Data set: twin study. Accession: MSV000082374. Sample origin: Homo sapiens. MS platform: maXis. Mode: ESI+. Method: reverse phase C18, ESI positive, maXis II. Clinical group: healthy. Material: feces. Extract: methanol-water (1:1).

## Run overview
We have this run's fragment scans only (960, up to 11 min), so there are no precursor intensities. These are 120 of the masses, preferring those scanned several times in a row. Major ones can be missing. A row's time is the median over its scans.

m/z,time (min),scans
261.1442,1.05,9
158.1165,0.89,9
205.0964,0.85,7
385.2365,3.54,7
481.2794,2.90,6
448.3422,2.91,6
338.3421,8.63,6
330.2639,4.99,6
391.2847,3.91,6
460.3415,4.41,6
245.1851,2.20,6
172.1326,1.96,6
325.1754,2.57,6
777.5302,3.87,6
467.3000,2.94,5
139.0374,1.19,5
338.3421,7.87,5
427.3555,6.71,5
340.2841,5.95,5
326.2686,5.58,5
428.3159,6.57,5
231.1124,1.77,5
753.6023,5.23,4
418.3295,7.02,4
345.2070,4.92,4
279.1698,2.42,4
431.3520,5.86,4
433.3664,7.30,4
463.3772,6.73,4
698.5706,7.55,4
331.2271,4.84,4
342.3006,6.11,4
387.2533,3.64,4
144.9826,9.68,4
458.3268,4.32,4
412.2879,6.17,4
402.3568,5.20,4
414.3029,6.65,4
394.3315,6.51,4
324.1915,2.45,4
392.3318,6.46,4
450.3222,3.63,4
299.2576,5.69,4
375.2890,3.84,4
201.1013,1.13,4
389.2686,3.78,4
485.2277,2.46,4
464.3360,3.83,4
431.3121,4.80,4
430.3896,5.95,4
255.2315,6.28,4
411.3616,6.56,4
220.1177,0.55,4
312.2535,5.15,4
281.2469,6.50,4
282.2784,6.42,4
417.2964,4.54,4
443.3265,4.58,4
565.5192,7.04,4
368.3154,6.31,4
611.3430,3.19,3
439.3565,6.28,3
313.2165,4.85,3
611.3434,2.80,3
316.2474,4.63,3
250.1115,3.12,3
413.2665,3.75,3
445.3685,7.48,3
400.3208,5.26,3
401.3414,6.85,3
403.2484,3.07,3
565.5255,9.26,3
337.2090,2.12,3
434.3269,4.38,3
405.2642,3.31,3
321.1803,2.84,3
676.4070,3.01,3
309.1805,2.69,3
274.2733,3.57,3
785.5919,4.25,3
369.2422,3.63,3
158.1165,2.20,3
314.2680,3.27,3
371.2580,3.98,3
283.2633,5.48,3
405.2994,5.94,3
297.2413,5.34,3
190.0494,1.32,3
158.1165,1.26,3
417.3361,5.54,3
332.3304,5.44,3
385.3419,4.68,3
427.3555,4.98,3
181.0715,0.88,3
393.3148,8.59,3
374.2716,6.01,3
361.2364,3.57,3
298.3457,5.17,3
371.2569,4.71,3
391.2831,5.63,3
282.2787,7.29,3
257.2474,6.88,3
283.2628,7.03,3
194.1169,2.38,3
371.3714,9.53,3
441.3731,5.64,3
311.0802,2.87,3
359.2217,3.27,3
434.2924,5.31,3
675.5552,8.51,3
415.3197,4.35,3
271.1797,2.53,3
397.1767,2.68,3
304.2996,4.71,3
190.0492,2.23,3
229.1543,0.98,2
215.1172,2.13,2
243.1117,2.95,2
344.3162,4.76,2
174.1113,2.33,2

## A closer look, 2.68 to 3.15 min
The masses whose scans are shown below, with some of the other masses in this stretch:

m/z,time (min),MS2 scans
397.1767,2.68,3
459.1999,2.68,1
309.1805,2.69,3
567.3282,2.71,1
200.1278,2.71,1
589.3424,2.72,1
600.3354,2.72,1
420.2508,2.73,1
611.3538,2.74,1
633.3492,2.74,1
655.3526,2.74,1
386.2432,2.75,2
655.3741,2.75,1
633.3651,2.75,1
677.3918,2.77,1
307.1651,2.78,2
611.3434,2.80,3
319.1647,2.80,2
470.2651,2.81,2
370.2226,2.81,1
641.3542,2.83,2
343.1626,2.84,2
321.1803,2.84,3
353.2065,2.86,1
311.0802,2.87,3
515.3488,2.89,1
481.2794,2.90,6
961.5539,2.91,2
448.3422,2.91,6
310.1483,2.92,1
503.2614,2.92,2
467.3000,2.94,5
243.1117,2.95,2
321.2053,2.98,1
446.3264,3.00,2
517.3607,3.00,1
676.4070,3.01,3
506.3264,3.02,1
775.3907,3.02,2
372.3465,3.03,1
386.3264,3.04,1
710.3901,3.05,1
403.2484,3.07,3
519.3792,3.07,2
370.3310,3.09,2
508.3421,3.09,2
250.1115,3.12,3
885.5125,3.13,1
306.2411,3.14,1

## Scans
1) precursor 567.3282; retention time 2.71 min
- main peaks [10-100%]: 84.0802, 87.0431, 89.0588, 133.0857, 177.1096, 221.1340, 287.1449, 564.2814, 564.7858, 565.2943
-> Fragments with one fitting formula: 133.0857 C6H13O3+, 89.0588 C4H9O2+, 87.0431 C4H7O2+, 84.0802 C5H10N+. Commonly read as 133.0857 (polyethylene glycol unit), 89.0588 (polyethylene glycol unit), 84.0802 (lysine or pipecolate immonium), though other structures fit. Formula: undetermined. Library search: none.

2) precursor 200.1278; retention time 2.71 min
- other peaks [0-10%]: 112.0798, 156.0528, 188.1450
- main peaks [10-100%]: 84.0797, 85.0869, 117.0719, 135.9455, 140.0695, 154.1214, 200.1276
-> Ion formula C10H18NO3+; adduct and structure open. Estimated probability 0.99.
Assigned peaks:
- 84.0797 = C5H10N+
- 140.0695 = C7H10NO2+ (C3H8O lost)
- 154.1214 = C9H16NO+ (CH2O2 lost)
- 200.1276 = C10H18NO3+ (precursor)

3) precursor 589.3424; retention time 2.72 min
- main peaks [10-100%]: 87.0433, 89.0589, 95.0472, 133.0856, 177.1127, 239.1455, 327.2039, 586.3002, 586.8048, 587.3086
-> Fragments with one fitting formula: 133.0856 C6H13O3+, 89.0589 C4H9O2+, 87.0433 C4H7O2+. Commonly read as 133.0856 (polyethylene glycol unit), 89.0589 (polyethylene glycol unit), though other structures fit. Formula: undetermined. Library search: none.

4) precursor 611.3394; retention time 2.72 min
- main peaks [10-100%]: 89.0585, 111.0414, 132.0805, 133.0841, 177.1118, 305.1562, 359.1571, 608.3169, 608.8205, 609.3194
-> Fragments with one fitting formula: 132.0805 C9H10N+, 89.0585 C4H9O2+. Commonly read as 89.0585 (polyethylene glycol unit), though other structures fit. Formula: undetermined. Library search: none.

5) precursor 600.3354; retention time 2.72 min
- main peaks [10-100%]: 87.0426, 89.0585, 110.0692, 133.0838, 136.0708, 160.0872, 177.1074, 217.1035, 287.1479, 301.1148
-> Fragments with one fitting formula: 89.0585 C4H9O2+, 87.0426 C4H7O2+. Commonly read as 89.0585 (polyethylene glycol unit), though other structures fit. Formula: undetermined. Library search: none.

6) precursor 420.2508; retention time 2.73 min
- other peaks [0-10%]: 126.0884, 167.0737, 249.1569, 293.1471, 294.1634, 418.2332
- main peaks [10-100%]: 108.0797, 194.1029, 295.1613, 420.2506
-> Fragments with one fitting formula: 108.0797 C7H10N+. Formula: undetermined. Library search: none.

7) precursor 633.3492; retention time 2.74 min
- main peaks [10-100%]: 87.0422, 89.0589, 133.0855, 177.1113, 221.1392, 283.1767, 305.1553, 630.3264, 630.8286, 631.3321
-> Fragments with one fitting formula: 133.0855 C6H13O3+, 89.0589 C4H9O2+. Commonly read as 133.0855 (polyethylene glycol unit), 89.0589 (polyethylene glycol unit), though other structures fit. Formula: undetermined. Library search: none.

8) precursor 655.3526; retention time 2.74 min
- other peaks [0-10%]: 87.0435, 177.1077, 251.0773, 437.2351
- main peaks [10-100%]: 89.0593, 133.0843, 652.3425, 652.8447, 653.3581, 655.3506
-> Fragments with one fitting formula: 89.0593 C4H9O2+, 87.0435 C4H7O2+. Commonly read as 89.0593 (polyethylene glycol unit), though other structures fit. Formula: undetermined. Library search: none.

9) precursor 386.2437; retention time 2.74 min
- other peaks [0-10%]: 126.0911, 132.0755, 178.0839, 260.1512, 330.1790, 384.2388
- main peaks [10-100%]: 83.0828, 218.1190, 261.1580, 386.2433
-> Neutral losses: C4H8 to 330.1790. Fragments with one fitting formula: 126.0911 C7H12NO+. Formula: undetermined. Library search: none.

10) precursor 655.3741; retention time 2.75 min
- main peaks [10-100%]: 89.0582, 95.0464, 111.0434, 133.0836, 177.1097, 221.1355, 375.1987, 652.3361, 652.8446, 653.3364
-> Fragments with one fitting formula: 89.0582 C4H9O2+. Commonly read as 89.0582 (polyethylene glycol unit), though other structures fit. Formula: undetermined. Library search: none.

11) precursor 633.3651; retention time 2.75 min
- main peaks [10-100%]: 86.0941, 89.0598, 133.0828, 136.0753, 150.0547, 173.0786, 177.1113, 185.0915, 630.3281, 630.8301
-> Fragments with one fitting formula: 136.0753 C8H10NO+, 89.0598 C4H9O2+. Commonly read as 136.0753 (tyrosine immonium), 89.0598 (polyethylene glycol unit), though other structures fit. Formula: undetermined. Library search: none.

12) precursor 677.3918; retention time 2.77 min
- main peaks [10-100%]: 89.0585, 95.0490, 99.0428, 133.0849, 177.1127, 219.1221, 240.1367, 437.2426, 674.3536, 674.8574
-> Fragments with one fitting formula: 95.0490 C6H7O+, 89.0585 C4H9O2+. Commonly read as 89.0585 (polyethylene glycol unit), though other structures fit. Formula: undetermined. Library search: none.

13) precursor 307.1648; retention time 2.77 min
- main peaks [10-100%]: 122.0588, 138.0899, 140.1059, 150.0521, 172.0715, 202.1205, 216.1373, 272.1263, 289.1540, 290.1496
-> Ion formula C16H23N2O4+; adduct and structure open. Estimated probability 0.94.
Assigned peaks:
- 122.0588 = C7H8NO+
- 138.0899 = C8H12NO+
- 140.1059 = C8H14NO+
- 202.1205 = C13H16NO+
- 216.1373 = C14H18NO+ (C2H5NO3 lost)
- 272.1263 = C16H18NO3+ (H2O + NH3 lost)
- 289.1540 = C16H21N2O3+ (H2O lost)

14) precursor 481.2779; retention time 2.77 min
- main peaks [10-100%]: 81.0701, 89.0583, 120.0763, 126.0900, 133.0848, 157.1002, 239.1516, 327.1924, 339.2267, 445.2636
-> Best ion formula, uncertain: C26H41O8+. This scan alone may not settle the call. Some main peaks are unassigned, so the spectrum may be mixed.

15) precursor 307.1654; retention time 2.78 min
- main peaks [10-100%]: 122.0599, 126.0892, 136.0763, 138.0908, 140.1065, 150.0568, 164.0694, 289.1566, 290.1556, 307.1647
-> Best ion formula, uncertain: C16H23N2O4+. This scan alone may not settle the call. Estimated probability 0.90.
Assigned peaks:
- 122.0599 = C7H8NO+
- 138.0908 = C8H12NO+
- 140.1065 = C8H14NO+
- 164.0694 = C9H10NO2+
- 307.1647 = C16H23N2O4+ (precursor)

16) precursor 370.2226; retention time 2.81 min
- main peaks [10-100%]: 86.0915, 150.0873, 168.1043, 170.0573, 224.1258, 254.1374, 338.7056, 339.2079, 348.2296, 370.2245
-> Formula: undetermined. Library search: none.

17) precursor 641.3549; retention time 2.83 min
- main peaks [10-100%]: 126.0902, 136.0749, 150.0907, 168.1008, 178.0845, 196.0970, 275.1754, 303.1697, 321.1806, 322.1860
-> Best ion formula, uncertain: C34H49N4O8+. Another ion of the same compound would help confirm this. Estimated probability 0.66.
Assigned peaks:
- 126.0902 = C7H12NO+
- 136.0749 = C8H10NO+
- 150.0907 = C9H12NO+
- 168.1008 = C9H14NO2+
- 178.0845 = C10H12NO2+
- 196.0970 = C13H12N2+•
- 275.1754 = C16H23N2O2+
- 303.1697 = C17H23N2O3+
- 321.1806 = C17H25N2O4+

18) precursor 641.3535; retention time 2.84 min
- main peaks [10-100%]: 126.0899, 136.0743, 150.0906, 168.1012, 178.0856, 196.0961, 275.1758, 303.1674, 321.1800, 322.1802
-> Best ion formula, uncertain: C34H49N4O8+. Another ion of the same compound would help confirm this. Estimated probability 0.74.
Assigned peaks:
- 126.0899 = C7H12NO+
- 136.0743 = C8H10NO+
- 150.0906 = C9H12NO+
- 168.1012 = C9H14NO2+
- 178.0856 = C10H12NO2+
- 196.0961 = C10H14NO3+
- 303.1674 = C17H23N2O3+
- 321.1800 = C17H25N2O4+

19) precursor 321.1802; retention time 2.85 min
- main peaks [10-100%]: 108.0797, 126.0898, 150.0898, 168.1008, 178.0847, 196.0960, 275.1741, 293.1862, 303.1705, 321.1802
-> Ion C17H25N2O4+, likely [M+H]+ of C17H24N2O4; structure open. Estimated probability 0.89.
Assigned peaks:
- 108.0797 = C7H10N+
- 126.0898 = C7H12NO+
- 150.0898 = C9H12NO+
- 168.1008 = C9H14NO2+
- 178.0847 = C10H12NO2+
- 196.0960 = C10H14NO3+
- 275.1741 = C16H23N2O2+ (CH2O2 lost)
- 321.1802 = C17H25N2O4+ (precursor)

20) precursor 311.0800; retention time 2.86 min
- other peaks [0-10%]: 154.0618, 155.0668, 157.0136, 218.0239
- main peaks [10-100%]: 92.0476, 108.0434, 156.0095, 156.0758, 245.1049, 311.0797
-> Likely Sulfadimethoxine, COc1cc(NS(=O)(=O)c2ccc(N)cc2)nc(OC)n1 (C12H14N4O4S, [M+H]+). Estimated probability 0.76.
Ranked candidates for C12H14N4O4S [M+H]+:
- Sulfadimethoxine, COc1cc(NS(=O)(=O)c2ccc(N)cc2)nc(OC)n1, p=76%
- sulphamoprine, COc1cc(OC)nc(NS(=O)(=O)c2ccc(N)cc2)n1, p=9%
- Sulfadoxine, COc1ncnc(NS(=O)(=O)c2ccc(N)cc2)c1OC, p=5%
- something else, p=10%
Assigned peaks:
- 108.0434 = C6H6NO+
- 154.0618 = C8H10O3+•
- 156.0095 = C6H6NO2S+
- 156.0758 = C6H10N3O2+
- 311.0797 = C12H15N4O4S+ (precursor)

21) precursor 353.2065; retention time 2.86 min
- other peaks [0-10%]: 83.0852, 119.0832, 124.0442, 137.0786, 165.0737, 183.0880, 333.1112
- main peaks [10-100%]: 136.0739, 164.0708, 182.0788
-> Best ion formula, uncertain: C18H29N2O5+. This scan alone may not settle the call.

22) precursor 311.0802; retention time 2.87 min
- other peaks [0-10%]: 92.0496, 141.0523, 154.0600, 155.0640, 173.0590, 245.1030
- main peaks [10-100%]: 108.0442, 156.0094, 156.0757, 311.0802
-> Likely Sulfadimethoxine, COc1cc(NS(=O)(=O)c2ccc(N)cc2)nc(OC)n1 (C12H14N4O4S, [M+H]+). Estimated probability 0.76. Likely class: Benzene and substituted derivatives.
Ranked candidates for C12H14N4O4S [M+H]+:
- Sulfadimethoxine, COc1cc(NS(=O)(=O)c2ccc(N)cc2)nc(OC)n1, p=76%
- sulphamoprine, COc1cc(OC)nc(NS(=O)(=O)c2ccc(N)cc2)n1, p=9%
- Sulfadoxine, COc1ncnc(NS(=O)(=O)c2ccc(N)cc2)c1OC, p=5%
- something else, p=10%
Assigned peaks:
- 92.0496 = C6H6N+
- 108.0442 = C6H6NO+
- 141.0523 = C5H7N3O2+•
- 154.0600 = C6H8N3O2+
- 156.0757 = C6H10N3O2+
- 245.1030 = C12H13N4O2+ (H2O2S lost)
- 311.0802 = C12H15N4O4S+ (precursor)

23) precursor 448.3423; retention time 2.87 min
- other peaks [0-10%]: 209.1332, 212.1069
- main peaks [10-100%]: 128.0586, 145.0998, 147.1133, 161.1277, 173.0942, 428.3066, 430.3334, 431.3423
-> Best ion formula, uncertain: C27H46NO4+.

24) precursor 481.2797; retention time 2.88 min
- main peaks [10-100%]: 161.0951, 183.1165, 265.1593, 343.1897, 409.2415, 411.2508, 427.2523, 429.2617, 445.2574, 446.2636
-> Ion C26H41O8+, likely [M+H]+ of C26H40O8; structure open. This scan alone may not settle the call. Estimated probability 0.74.
Assigned peaks:
- 161.0951 = C11H13O+
- 183.1165 = C14H15+
- 445.2574 = C26H37O6+ (2 H2O lost)

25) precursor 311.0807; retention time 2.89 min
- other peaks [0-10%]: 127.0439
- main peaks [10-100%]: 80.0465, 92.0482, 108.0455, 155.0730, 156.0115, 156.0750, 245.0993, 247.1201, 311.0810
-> [M+H]+ of C12H14N4O4S; best candidate, uncertain: Sulfadimethoxine, COc1cc(NS(=O)(=O)c2ccc(N)cc2)nc(OC)n1. Estimated probability 0.56. Likely class: Benzene and substituted derivatives.
Ranked candidates for C12H14N4O4S [M+H]+:
- Sulfadimethoxine, COc1cc(NS(=O)(=O)c2ccc(N)cc2)nc(OC)n1, p=56%
- Sulfadoxine, COc1ncnc(NS(=O)(=O)c2ccc(N)cc2)c1OC, p=7%
- sulphamoprine, COc1cc(OC)nc(NS(=O)(=O)c2ccc(N)cc2)n1, p=7%
- something else, p=30%
Assigned peaks:
- 92.0482 = C6H6N+
- 155.0730 = C11H9N+•
- 156.0750 = C6H10N3O2+
- 311.0810 = C12H15N4O4S+ (precursor)

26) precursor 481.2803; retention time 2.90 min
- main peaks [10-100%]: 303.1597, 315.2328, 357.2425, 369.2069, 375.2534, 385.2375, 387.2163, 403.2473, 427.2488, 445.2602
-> Best ion formula, uncertain: C26H41O8+. This scan alone may not settle the call.

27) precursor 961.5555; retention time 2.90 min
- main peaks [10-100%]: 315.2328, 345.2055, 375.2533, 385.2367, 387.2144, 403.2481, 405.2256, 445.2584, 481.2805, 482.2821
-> Elutes with scan 24, and together they fit one molecule, C26H40O8, as [M+H]+ there and [2M+H]+ here. So this ion is probably C52H81O16+.

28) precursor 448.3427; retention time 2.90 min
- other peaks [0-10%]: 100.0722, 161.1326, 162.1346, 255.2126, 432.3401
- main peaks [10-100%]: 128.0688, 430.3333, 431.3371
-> Ion formula C27H46NO4+; adduct and structure open. This scan alone may not settle the call.

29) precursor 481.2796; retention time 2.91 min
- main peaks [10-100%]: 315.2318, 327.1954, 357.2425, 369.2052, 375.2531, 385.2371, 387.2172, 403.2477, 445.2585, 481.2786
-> Ion C26H41O8+, likely [M+H]+ of C26H40O8; structure open. Estimated probability 0.80.
Assigned peaks:
- 315.2318 = C21H31O2+
- 357.2425 = C23H33O3+
- 369.2052 = C23H29O4+
- 385.2371 = C24H33O4+
- 403.2477 = C24H35O5+ (C2H6O3 lost)
- 445.2585 = C26H37O6+ (2 H2O lost)
- 481.2786 = C26H41O8+ (precursor)

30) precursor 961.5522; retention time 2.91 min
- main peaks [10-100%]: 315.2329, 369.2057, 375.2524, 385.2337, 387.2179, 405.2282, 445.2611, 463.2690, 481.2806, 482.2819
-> Comes out with scan 24, and the two masses fit one molecule, C26H40O8, as [M+H]+ there and [2M+H]+ here. So this ion is probably C52H81O16+.
Assigned peaks:
- 369.2057 = C23H29O4+
- 375.2524 = C23H35O4+
- 385.2337 = C24H33O4+
- 387.2179 = C16H35O10+
- 445.2611 = C19H41O11+
- 463.2690 = C26H39O7+

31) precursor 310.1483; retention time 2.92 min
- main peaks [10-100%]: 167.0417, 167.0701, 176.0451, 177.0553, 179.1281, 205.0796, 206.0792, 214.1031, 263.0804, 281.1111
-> Fragments with one fitting formula: 167.0701 C9H11O3+. Formula: undetermined. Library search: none.

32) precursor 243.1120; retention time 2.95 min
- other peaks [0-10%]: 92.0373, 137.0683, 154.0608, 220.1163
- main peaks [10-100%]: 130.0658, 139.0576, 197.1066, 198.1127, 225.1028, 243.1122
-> Ion formula C14H15N2O2+; adduct and structure open.

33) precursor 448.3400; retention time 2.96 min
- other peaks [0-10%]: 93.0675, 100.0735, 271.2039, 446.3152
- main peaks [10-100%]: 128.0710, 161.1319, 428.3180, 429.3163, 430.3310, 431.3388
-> Ion formula C27H46NO4+; adduct and structure open.

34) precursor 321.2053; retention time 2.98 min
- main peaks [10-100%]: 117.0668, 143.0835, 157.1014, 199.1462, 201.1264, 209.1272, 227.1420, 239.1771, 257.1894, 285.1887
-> Ion formula C19H29O4+; adduct and structure open. Some main peaks are unassigned, so the spectrum may be mixed.

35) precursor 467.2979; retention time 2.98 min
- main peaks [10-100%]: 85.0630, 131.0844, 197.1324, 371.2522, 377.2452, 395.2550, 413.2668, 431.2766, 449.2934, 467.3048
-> Best ion formula, uncertain: C26H43O7+. Estimated probability 0.57.
Assigned peaks:
- 131.0844 = C10H11+
- 197.1324 = C15H17+
- 377.2452 = C26H33O2+
- 395.2550 = C26H35O3+
- 413.2668 = C26H37O4+ (3 H2O lost)
- 431.2766 = C26H39O5+ (2 H2O lost)

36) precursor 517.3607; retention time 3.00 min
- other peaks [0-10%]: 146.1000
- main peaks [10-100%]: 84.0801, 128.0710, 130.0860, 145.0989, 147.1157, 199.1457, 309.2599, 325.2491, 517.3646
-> Fragments with one fitting formula: 147.1157 C11H15+, 130.0860 C6H12NO2+, 84.0801 C5H10N+. Commonly read as 84.0801 (lysine or pipecolate immonium), though other structures fit. Formula: undetermined. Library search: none.

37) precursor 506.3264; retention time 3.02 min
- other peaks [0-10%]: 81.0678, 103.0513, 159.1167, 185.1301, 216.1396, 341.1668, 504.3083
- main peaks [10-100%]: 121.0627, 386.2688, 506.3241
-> Fragments with one fitting formula: 159.1167 C12H15+. Formula: undetermined. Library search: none.

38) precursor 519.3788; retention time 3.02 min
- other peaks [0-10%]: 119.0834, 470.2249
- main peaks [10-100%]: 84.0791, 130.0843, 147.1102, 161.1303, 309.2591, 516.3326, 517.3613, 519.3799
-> Formula: undetermined. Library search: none.

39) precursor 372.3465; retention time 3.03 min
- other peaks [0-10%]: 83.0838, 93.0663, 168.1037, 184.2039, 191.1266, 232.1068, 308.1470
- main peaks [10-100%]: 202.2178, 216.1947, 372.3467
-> Best ion formula, uncertain: C22H46NO3+.

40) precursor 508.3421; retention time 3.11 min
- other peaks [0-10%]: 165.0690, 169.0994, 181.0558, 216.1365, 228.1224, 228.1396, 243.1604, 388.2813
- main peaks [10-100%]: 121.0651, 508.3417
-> Fragments with one fitting formula: 169.0994 C13H13+, 121.0651 C8H9O+. Formula: undetermined. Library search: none.

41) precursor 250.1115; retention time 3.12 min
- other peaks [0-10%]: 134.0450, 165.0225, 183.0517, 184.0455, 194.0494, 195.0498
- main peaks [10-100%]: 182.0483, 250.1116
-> Ion C11H16N5S+, likely [M+H]+ of C11H15N5S; structure open. Estimated probability 0.97.
Ranked candidates for C11H15N5S [M+H]+:
- N-(3-methylbut-2-enyl)-2-methylsulfanyl-7H-purin-6-amine, CSc1nc(NCC=C(C)C)c2[nH]cnc2n1, p=34%
- something else, p=66%
Assigned peaks:
- 134.0450 = C5H4N5+
- 165.0225 = C6H5N4S+ (C5H11N lost)
- 182.0483 = C6H8N5S+ (C5H8 lost)
- 194.0494 = C7H8N5S+ (C4H8 lost)
- 250.1116 = C11H16N5S+ (precursor)

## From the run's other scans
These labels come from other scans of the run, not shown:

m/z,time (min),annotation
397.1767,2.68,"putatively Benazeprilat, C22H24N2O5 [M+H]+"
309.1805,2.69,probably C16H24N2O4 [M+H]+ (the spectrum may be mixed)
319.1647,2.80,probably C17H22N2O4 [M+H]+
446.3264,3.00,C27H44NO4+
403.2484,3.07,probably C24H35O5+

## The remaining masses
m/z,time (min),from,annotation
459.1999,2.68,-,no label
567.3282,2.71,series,"likely an ethoxylated polymer, one of a series with steps of C2H4O"
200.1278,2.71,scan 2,C10H18NO3+
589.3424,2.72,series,"likely an ethoxylated polymer, one of a series with steps of C2H4O"
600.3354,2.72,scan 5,no label
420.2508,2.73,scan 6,no label
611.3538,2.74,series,"likely an ethoxylated polymer, one of a series with steps of C2H4O"
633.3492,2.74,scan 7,no label
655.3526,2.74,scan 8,no label
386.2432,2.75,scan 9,no label
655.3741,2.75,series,"likely an ethoxylated polymer, one of a series with steps of C2H4O"
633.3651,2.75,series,"likely an ethoxylated polymer, one of a series with steps of C2H4O"
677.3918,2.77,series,"likely an ethoxylated polymer, one of a series with steps of C2H4O"
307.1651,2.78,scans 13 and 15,C16H23N2O4+
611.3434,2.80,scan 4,no label
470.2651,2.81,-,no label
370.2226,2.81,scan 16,no label
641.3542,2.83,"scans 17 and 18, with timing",probably [2M+H]+ of the molecule that gives 321.1803 (C17H24N2O4)
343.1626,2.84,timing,probably [M+Na]+ of the molecule that gives 321.1803 (C17H24N2O4)
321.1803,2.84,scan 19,probably C17H24N2O4 [M+H]+
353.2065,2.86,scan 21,tentatively C18H29N2O5+
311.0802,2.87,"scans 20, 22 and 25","likely Sulfadimethoxine, C12H14N4O4S [M+H]+, often an added standard"
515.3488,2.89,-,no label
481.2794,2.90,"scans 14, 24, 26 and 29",probably C26H40O8 [M+H]+
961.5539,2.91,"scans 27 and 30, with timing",probably [2M+H]+ of the molecule that gives 481.2794 (C26H40O8)
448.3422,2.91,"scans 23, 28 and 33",tentatively C27H46NO4+
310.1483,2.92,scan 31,no label
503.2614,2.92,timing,probably [M+Na]+ of the molecule that gives 481.2794 (C26H40O8)
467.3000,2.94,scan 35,tentatively C26H43O7+
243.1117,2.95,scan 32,probably C14H15N2O2+
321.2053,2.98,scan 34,probably C19H29O4+ (the spectrum may be mixed)
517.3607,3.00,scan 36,no label
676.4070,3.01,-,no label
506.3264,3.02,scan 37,no label
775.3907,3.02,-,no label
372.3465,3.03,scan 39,tentatively C22H46NO3+
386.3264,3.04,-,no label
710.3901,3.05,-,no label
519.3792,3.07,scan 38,no label
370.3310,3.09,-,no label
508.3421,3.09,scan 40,no label
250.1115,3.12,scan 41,probably C11H15N5S [M+H]+
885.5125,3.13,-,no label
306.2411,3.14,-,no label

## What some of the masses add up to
- At 2.84 min, 3 masses probably come from one molecule, C17H24N2O4: 321.1803 [M+H]+, 343.1626 [M+Na]+ and 641.3542 [2M+H]+.
- At 2.90 min, 3 masses probably come from one molecule, C26H40O8: 481.2794 [M+H]+, 503.2614 [M+Na]+ and 961.5539 [2M+H]+.